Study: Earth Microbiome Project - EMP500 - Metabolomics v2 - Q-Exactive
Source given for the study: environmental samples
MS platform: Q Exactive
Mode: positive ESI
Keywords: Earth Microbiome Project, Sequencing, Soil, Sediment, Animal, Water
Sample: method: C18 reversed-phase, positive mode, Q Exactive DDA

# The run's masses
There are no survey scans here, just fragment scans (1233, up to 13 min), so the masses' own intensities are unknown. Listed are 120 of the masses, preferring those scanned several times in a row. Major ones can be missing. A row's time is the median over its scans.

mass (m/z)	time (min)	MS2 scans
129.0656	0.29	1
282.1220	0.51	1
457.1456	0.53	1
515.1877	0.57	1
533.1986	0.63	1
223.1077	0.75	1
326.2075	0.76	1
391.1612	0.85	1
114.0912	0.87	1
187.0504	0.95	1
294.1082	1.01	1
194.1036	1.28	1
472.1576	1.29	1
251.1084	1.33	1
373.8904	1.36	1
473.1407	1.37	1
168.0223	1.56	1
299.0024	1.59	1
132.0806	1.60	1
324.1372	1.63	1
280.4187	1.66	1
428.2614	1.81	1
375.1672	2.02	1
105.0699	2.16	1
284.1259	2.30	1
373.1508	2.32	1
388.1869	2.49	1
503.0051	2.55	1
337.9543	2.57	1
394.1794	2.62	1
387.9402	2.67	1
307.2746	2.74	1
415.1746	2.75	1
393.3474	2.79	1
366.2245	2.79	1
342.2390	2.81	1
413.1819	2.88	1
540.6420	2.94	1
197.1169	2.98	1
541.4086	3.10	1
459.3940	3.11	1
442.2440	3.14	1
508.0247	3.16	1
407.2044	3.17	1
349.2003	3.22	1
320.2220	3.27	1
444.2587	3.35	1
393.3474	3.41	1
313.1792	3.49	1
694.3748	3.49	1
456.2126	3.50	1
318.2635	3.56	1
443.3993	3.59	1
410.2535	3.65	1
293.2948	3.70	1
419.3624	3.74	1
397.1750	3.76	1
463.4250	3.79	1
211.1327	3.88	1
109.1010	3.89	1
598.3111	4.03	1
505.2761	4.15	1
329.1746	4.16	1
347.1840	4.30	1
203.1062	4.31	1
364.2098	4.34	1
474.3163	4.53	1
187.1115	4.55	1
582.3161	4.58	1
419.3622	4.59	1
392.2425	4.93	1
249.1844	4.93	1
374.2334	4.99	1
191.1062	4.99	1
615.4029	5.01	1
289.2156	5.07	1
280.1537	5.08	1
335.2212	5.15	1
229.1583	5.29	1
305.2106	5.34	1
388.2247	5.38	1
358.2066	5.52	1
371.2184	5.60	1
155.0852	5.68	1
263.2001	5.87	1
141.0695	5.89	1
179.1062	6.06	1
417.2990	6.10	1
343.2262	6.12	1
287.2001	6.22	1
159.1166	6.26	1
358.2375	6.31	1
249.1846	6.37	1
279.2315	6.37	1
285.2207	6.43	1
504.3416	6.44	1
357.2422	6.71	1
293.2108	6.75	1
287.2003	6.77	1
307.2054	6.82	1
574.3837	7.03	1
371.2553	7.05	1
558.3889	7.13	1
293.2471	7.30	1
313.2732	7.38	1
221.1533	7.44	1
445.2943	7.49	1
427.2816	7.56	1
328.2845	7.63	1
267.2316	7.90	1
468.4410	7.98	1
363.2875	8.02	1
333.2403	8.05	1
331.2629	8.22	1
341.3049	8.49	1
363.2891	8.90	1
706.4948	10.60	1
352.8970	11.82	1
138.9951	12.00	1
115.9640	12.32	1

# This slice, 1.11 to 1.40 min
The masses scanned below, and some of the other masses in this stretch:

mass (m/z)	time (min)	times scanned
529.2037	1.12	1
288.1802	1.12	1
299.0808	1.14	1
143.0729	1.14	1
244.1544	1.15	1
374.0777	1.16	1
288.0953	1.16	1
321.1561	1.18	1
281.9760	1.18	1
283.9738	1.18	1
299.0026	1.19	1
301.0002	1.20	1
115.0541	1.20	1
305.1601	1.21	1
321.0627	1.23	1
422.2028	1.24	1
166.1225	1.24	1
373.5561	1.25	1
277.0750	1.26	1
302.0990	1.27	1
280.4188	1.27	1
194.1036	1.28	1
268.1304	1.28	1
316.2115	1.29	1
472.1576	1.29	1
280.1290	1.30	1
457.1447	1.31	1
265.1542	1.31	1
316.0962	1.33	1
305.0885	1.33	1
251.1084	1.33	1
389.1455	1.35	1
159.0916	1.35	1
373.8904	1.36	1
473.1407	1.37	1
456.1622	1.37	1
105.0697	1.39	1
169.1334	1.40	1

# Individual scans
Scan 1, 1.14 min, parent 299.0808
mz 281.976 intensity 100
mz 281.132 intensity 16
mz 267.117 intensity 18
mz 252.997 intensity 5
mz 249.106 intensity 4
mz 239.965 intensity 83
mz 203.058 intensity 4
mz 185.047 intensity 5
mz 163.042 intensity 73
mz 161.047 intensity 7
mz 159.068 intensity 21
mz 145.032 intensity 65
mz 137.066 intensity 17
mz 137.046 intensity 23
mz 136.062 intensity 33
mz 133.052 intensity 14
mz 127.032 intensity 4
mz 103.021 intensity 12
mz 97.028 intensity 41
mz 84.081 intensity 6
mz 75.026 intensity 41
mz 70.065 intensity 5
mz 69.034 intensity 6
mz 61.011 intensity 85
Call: Composition C11H15N4O4S+; not identified further.
Peak formulas, by exact mass:
163.042: C6H11O3S+ (C5H4N4O lost)
159.068: C10H9NO+•
145.032: C6H9O2S+ (C5H6N4O2 lost)
137.046: C5H5N4O+ (C6H10O3S lost)
133.052: C8H7NO+•
127.032: C5H7N2S+ (C6H8N2O4 lost)
103.021: C4H7OS+ (C7H8N4O3 lost)
97.028: C5H5O2+
84.081: C5H10N+
75.026: C3H7S+
70.065: C4H8N+
69.034: C4H5O+
61.011: C2H5S+

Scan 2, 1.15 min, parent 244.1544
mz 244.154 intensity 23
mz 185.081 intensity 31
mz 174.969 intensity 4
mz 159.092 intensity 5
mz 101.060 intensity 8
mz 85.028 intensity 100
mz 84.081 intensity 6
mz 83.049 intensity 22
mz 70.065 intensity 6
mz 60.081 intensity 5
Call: [M]+ of CAR 5:1, C12H22NO4; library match, given at the level the spectrum supports.
Peak formulas, by exact mass:
244.154: C12H22NO4+ precursor
185.081: C9H13O4+ (C3H9N lost)
101.060: C5H9O2+ (C7H13NO2 lost)
85.028: C4H5O2+ (C8H17NO2 lost)
83.049: C5H7O+ (C7H15NO3 lost)
60.081: C3H10N+ (C9H12O4 lost)

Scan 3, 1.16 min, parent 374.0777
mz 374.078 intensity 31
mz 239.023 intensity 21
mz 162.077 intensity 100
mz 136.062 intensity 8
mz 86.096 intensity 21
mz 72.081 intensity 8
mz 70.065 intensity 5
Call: Fragments with one fitting formula: 162.077 C7H8N5+, 136.062 C5H6N5+, 86.096 C5H12N+, 72.081 C4H10N+. Often a marker: 86.096 (leucine or isoleucine immonium); isomers are possible.

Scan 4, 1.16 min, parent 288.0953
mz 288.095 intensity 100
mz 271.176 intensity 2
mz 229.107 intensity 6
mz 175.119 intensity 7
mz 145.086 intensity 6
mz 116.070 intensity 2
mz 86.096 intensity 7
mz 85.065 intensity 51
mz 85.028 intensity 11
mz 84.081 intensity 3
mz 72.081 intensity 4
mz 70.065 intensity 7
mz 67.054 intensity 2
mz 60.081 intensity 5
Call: Likely formula C12H15N3O4 ([M+Na]+, ion C12H15N3NaO4+). This ion alone may not settle the call.
Peak formulas, by exact mass:
288.095: C12H15N3NaO4+ precursor
145.086: C7H13O3+ (C5H2N3NaO lost)
116.070: C5H10NO2+ (C7H5N2NaO2 lost)
86.096: C5H12N+
85.065: C5H9O+
85.028: C4H5O2+
84.081: C5H10N+
72.081: C4H10N+
70.065: C4H8N+
67.054: C5H7+
60.081: C3H10N+

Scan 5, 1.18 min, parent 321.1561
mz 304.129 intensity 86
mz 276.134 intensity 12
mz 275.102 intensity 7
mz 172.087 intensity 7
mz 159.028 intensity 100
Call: Tentative formulas, best first: C15H21N4O4+, score 0.74. The first would be C15H20N4O4 as [M+H]+. Under C15H21N4O4+: fragment formulas: 304.129 C15H18N3O4+, 276.134 C14H18N3O3+, 275.102 C14H15N2O4+, 172.087 C10H10N3+. Precursor loses NH3 to 304.129, CH3NO to 276.134.

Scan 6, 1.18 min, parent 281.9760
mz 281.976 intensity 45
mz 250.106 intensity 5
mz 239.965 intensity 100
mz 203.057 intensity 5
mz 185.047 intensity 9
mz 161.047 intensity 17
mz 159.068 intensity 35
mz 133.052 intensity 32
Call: Best ion formula, uncertain: C11H9BrNO3+.
Peak formulas, by exact mass:
281.976: C11H9BrNO3+ precursor
239.965: C9H7BrNO2+ (C2H2O lost)
161.047: C9H7NO2+•
159.068: C10H9NO+•
133.052: C8H7NO+•

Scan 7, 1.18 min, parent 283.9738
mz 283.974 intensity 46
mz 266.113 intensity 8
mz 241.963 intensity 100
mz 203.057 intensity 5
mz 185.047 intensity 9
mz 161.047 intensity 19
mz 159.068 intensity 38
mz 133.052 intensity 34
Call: Tentative formulas, best first: C11H11BrNOS+, score 0.67. The first would be C11H10BrNOS as [M+H]+. Precursor loses C2H2O to 241.963.

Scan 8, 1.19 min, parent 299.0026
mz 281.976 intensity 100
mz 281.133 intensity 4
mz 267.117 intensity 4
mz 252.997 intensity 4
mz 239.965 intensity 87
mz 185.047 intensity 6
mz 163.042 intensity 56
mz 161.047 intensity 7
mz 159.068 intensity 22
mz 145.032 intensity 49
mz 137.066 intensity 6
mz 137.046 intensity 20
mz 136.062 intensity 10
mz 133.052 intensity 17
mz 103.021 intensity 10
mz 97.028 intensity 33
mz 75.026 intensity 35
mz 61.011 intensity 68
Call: Best ion formula, uncertain: C11H12BrN2O3+. This ion alone may not settle the call.
Peak formulas, by exact mass:
281.976: C11H9BrNO3+ (NH3 lost)
252.997: C10H10BrN2O+ (CH2O2 lost)
239.965: C9H7BrNO2+ (C2H5NO lost)
159.068: C10H9NO+•
133.052: C8H7NO+•
97.028: C5H5O2+

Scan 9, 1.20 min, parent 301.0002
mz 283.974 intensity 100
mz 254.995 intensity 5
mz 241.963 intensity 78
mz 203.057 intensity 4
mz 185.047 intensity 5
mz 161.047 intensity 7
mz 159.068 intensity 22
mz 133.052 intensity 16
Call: Tentative formulas, best first: C11H14BrN2OS+, score 0.54. The first would be C11H13BrN2OS as [M+H]+. Under C11H14BrN2OS+: peaks explained: 283.974 C11H11BrNOS+, 241.963 C9H9BrNS+. Precursor loses NH3 to 283.974.

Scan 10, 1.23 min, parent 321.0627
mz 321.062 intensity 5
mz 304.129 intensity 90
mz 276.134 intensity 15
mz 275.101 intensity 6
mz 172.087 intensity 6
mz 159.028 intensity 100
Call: Composition C11H14N4NaO4S+; not identified further. This scan alone may not settle the call. Some main peaks are unassigned, so the spectrum may be mixed.

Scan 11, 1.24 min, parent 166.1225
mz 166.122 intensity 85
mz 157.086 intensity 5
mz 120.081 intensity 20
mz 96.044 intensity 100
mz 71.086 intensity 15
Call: Composition C10H16NO+; not identified further.
Peak formulas, by exact mass:
166.122: C10H16NO+ precursor
120.081: C8H10N+ (C2H6O lost)
96.044: C5H6NO+ (C5H10 lost)
71.086: C5H11+ (C5H5NO lost)

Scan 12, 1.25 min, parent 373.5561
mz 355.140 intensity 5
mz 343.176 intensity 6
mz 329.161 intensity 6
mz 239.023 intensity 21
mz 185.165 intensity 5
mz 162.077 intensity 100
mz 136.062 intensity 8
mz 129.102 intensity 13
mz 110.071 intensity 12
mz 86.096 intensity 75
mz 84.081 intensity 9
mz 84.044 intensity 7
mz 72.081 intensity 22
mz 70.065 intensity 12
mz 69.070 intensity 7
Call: Fragments with one fitting formula: 162.077 C7H8N5+, 136.062 C5H6N5+, 129.102 C6H13N2O+, 110.071 C5H8N3+, 86.096 C5H12N+, 84.081 C5H10N+, 84.044 C4H6NO+, 72.081 C4H10N+, 70.065 C4H8N+, 69.070 C5H9+. Often a marker: 86.096 (leucine or isoleucine immonium); isomers are possible.

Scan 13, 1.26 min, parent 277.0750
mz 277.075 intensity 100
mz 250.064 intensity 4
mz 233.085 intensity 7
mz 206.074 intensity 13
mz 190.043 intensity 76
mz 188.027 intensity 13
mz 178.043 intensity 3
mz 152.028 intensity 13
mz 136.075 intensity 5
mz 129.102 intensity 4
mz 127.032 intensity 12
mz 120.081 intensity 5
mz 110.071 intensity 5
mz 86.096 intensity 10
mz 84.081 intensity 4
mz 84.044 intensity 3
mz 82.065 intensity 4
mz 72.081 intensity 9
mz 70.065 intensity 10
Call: Likely formula C12H12N4O2S ([M+H]+, ion C12H13N4O2S+).
Peak formulas, by exact mass:
277.075: C12H13N4O2S+ precursor
250.064: C11H12N3O2S+ (HCN lost)
233.085: C11H13N4S+ (CO2 lost)
206.074: C10H12N3S+ (C2HNO2 lost)
190.043: C9H8N3S+ (C3H5NO2 lost)
188.027: C9H6N3S+ (C3H7NO2 lost)
178.043: C8H8N3S+ (C4H5NO2 lost)
152.028: C6H6N3S+ (C6H7NO2 lost)
136.075: C8H10NO+ (C4H3N3OS lost)
127.032: C5H7N2S+ (C7H6N2O2 lost)
120.081: C8H10N+ (C4H3N3O2S lost)
110.071: C5H8N3+ (C7H5NO2S lost)
84.044: C4H6NO+ (C8H7N3OS lost)
82.065: C5H8N+ (C7H5N3O2S lost)
70.065: C4H8N+
Structure candidates for C12H12N4O2S [M+H]+, most likely first:
O=C1OCC2CN(c3ncnc4sccc34)CCN12: 0.40
none of these: 0.60

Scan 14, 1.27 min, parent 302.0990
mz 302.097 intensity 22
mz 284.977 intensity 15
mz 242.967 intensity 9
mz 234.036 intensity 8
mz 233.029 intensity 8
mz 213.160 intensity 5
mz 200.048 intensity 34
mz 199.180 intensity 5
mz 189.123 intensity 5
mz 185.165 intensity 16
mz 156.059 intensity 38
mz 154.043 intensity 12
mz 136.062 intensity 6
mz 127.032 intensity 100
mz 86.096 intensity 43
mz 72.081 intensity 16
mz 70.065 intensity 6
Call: Tentative formulas, best first: C12H20N3O2S2+, score 0.34. Fragments with one fitting formula: 136.062 C5H6N5+, 86.096 C5H12N+, 72.081 C4H10N+, 70.065 C4H8N+. Often a marker: 86.096 (leucine or isoleucine immonium); isomers are possible.

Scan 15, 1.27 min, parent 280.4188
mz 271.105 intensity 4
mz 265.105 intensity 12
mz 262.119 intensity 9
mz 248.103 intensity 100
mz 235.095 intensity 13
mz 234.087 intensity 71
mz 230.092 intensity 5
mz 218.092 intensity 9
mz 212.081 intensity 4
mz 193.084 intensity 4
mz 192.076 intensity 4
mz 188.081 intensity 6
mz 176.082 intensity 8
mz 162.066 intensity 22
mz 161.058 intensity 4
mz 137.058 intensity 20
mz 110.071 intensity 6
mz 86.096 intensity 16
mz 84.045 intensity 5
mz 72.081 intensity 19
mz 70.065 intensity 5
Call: Fragments with one fitting formula: 72.081 C4H10N+.

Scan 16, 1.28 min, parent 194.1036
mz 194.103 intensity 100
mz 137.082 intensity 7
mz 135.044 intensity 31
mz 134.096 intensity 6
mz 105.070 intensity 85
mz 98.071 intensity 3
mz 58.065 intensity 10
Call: Best ion formula, uncertain: C8H12N5O+. This spectrum alone may not be enough to confirm it.

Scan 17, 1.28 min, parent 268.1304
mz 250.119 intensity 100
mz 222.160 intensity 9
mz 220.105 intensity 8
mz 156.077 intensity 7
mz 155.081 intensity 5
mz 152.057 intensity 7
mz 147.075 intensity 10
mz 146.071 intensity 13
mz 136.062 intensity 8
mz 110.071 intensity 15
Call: Tentative formulas, best first: C10H23NO5P+, score 0.10. Precursor loses H2O to 250.119. Fragments with one fitting formula: 156.077 C6H10N3O2+, 146.071 C8H8N3+, 136.062 C5H6N5+, 110.071 C5H8N3+.

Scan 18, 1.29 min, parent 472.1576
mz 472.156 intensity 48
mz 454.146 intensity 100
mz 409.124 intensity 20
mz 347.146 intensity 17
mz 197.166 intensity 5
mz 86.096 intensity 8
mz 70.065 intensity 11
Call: Tentative formulas, best first: C22H27NNaO9+, score 0.58; C28H26NO4S+, score 0.35. The first would be C22H27NO9 as [M+Na]+. Under C22H27NNaO9+: fragment formulas: 454.146 C22H25NNaO8+, 409.124 C21H22NaO7+, 347.146 C17H24NaO6+, 86.096 C5H12N+, 70.065 C4H8N+. Precursor loses H2O to 454.146.

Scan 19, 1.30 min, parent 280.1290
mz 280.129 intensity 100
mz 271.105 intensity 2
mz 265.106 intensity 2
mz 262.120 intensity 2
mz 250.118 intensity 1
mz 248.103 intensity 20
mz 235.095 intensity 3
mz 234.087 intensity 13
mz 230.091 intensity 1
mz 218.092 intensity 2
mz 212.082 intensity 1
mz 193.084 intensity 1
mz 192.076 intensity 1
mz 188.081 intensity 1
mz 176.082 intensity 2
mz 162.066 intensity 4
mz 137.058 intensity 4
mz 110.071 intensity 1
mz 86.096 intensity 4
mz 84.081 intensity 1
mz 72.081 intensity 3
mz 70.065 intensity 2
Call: Composition C13H18N3O4+; not identified further.
Peak formulas, by exact mass:
280.129: C13H18N3O4+ precursor
265.106: C12H15N3O4+•
250.118: C12H16N3O3+ (CH2O lost)
248.103: C12H14N3O3+ (CH4O lost)
235.095: C11H13N3O3+•
234.087: C11H12N3O3+ (C2H6O lost)
218.092: C11H12N3O2+ (C2H6O2 lost)
212.082: C12H10N3O+
192.076: C9H10N3O2+ (C4H8O2 lost)
188.081: C10H10N3O+ (C3H8O3 lost)
176.082: C9H10N3O+ (C4H8O3 lost)
162.066: C8H8N3O+ (C5H10O3 lost)
137.058: C6H7N3O+•
110.071: C5H8N3+ (C8H10O4 lost)
86.096: C5H12N+ (C8H6N2O4 lost)
84.081: C5H10N+ (C8H8N2O4 lost)
72.081: C4H10N+
70.065: C4H8N+

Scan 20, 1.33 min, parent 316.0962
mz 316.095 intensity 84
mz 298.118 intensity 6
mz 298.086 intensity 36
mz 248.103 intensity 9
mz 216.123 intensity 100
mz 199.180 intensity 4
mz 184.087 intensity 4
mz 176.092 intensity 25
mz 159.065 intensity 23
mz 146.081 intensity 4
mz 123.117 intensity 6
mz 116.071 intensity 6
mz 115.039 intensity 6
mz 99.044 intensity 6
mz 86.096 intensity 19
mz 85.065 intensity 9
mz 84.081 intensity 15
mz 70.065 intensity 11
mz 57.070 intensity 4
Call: Tentative formulas, best first: C12H18N3O5S+, score 0.81. The first would be C12H17N3O5S as [M+H]+. Under C12H18N3O5S+: assigned product ions: 298.086 C12H16N3O4S+, 248.103 C12H14N3O3+, 216.123 C10H18NO4+, 184.087 C11H10N3+, 176.092 C7H14NO4+, 159.065 C7H11O4+, 146.081 C6H12NO3+, 123.117 C9H15+, 116.071 C5H10NO2+, 115.039 C5H7O3+, 99.044 C5H7O2+, 86.096 C5H12N+, 85.065 C5H9O+, 84.081 C5H10N+, 70.065 C4H8N+, 57.070 C4H9+. Precursor loses H2O to 298.086.

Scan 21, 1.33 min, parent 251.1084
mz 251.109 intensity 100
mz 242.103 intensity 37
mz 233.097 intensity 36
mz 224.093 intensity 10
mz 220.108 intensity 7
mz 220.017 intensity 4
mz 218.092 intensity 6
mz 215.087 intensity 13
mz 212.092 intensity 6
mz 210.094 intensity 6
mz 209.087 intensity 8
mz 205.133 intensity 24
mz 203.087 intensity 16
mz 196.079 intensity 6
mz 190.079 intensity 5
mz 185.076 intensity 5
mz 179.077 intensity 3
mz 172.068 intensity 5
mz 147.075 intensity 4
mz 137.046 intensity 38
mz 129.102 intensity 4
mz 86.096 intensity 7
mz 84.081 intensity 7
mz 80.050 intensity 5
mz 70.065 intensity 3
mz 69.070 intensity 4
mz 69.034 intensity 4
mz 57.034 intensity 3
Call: Precursor loses H2O to 233.097, 2 H2O to 215.087. Fragments with one fitting formula: 69.070 C5H9+, 69.034 C4H5O+, 57.034 C3H5O+.

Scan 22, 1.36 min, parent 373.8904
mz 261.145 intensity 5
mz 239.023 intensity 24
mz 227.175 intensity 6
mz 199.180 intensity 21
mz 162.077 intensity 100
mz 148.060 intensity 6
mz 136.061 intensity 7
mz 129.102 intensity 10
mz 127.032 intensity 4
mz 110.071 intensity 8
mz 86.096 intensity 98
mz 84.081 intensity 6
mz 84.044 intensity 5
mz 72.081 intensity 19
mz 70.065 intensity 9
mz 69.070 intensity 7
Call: Fragments with one fitting formula: 162.077 C7H8N5+, 148.060 C5H10NO4+, 136.061 C5H6N5+, 129.102 C6H13N2O+, 110.071 C5H8N3+, 86.096 C5H12N+, 84.081 C5H10N+, 72.081 C4H10N+, 70.065 C4H8N+, 69.070 C5H9+. Often a marker: 86.096 (leucine or isoleucine immonium); isomers are possible.

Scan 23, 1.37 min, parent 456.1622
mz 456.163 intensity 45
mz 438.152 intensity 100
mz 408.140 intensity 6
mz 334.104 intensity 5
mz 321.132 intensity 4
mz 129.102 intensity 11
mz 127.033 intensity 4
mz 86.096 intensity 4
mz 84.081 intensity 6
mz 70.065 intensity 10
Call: Tentative formulas, best first: C20H22N7O6+, score 0.48; C19H26N3O10+, score 0.12. Precursor loses H2O to 438.152. Fragments with one fitting formula: 129.102 C6H13N2O+, 84.081 C5H10N+, 70.065 C4H8N+.

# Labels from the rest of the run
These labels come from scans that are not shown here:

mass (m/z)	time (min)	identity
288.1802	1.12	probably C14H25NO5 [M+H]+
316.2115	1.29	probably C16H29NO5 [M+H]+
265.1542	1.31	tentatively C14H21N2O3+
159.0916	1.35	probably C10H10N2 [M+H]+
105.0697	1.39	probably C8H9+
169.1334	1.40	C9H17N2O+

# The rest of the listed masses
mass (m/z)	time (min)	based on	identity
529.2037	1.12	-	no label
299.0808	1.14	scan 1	C11H15N4O4S+
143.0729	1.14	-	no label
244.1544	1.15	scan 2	putatively CAR 5:1, C12H22NO4 [M]+
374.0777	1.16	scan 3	no label
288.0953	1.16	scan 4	probably C12H15N3O4 [M+Na]+
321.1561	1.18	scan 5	no label
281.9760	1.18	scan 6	tentatively C11H9BrNO3+
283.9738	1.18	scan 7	no label
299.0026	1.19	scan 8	tentatively C11H12BrN2O3+
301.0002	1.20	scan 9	no label
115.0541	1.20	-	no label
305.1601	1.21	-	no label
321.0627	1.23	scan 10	probably C11H14N4NaO4S+ (the spectrum may be mixed)
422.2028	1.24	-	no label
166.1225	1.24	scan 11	C10H16NO+
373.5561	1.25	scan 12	no label
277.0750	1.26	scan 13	probably C12H12N4O2S [M+H]+
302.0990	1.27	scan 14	no label
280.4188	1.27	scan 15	no label
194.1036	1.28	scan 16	tentatively C8H12N5O+
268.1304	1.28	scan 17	no label
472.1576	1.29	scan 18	no label
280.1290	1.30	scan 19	C13H18N3O4+
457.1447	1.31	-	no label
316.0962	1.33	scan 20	no label
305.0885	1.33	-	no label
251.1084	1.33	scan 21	no label
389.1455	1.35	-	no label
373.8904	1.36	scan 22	no label
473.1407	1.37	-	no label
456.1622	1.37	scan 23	no label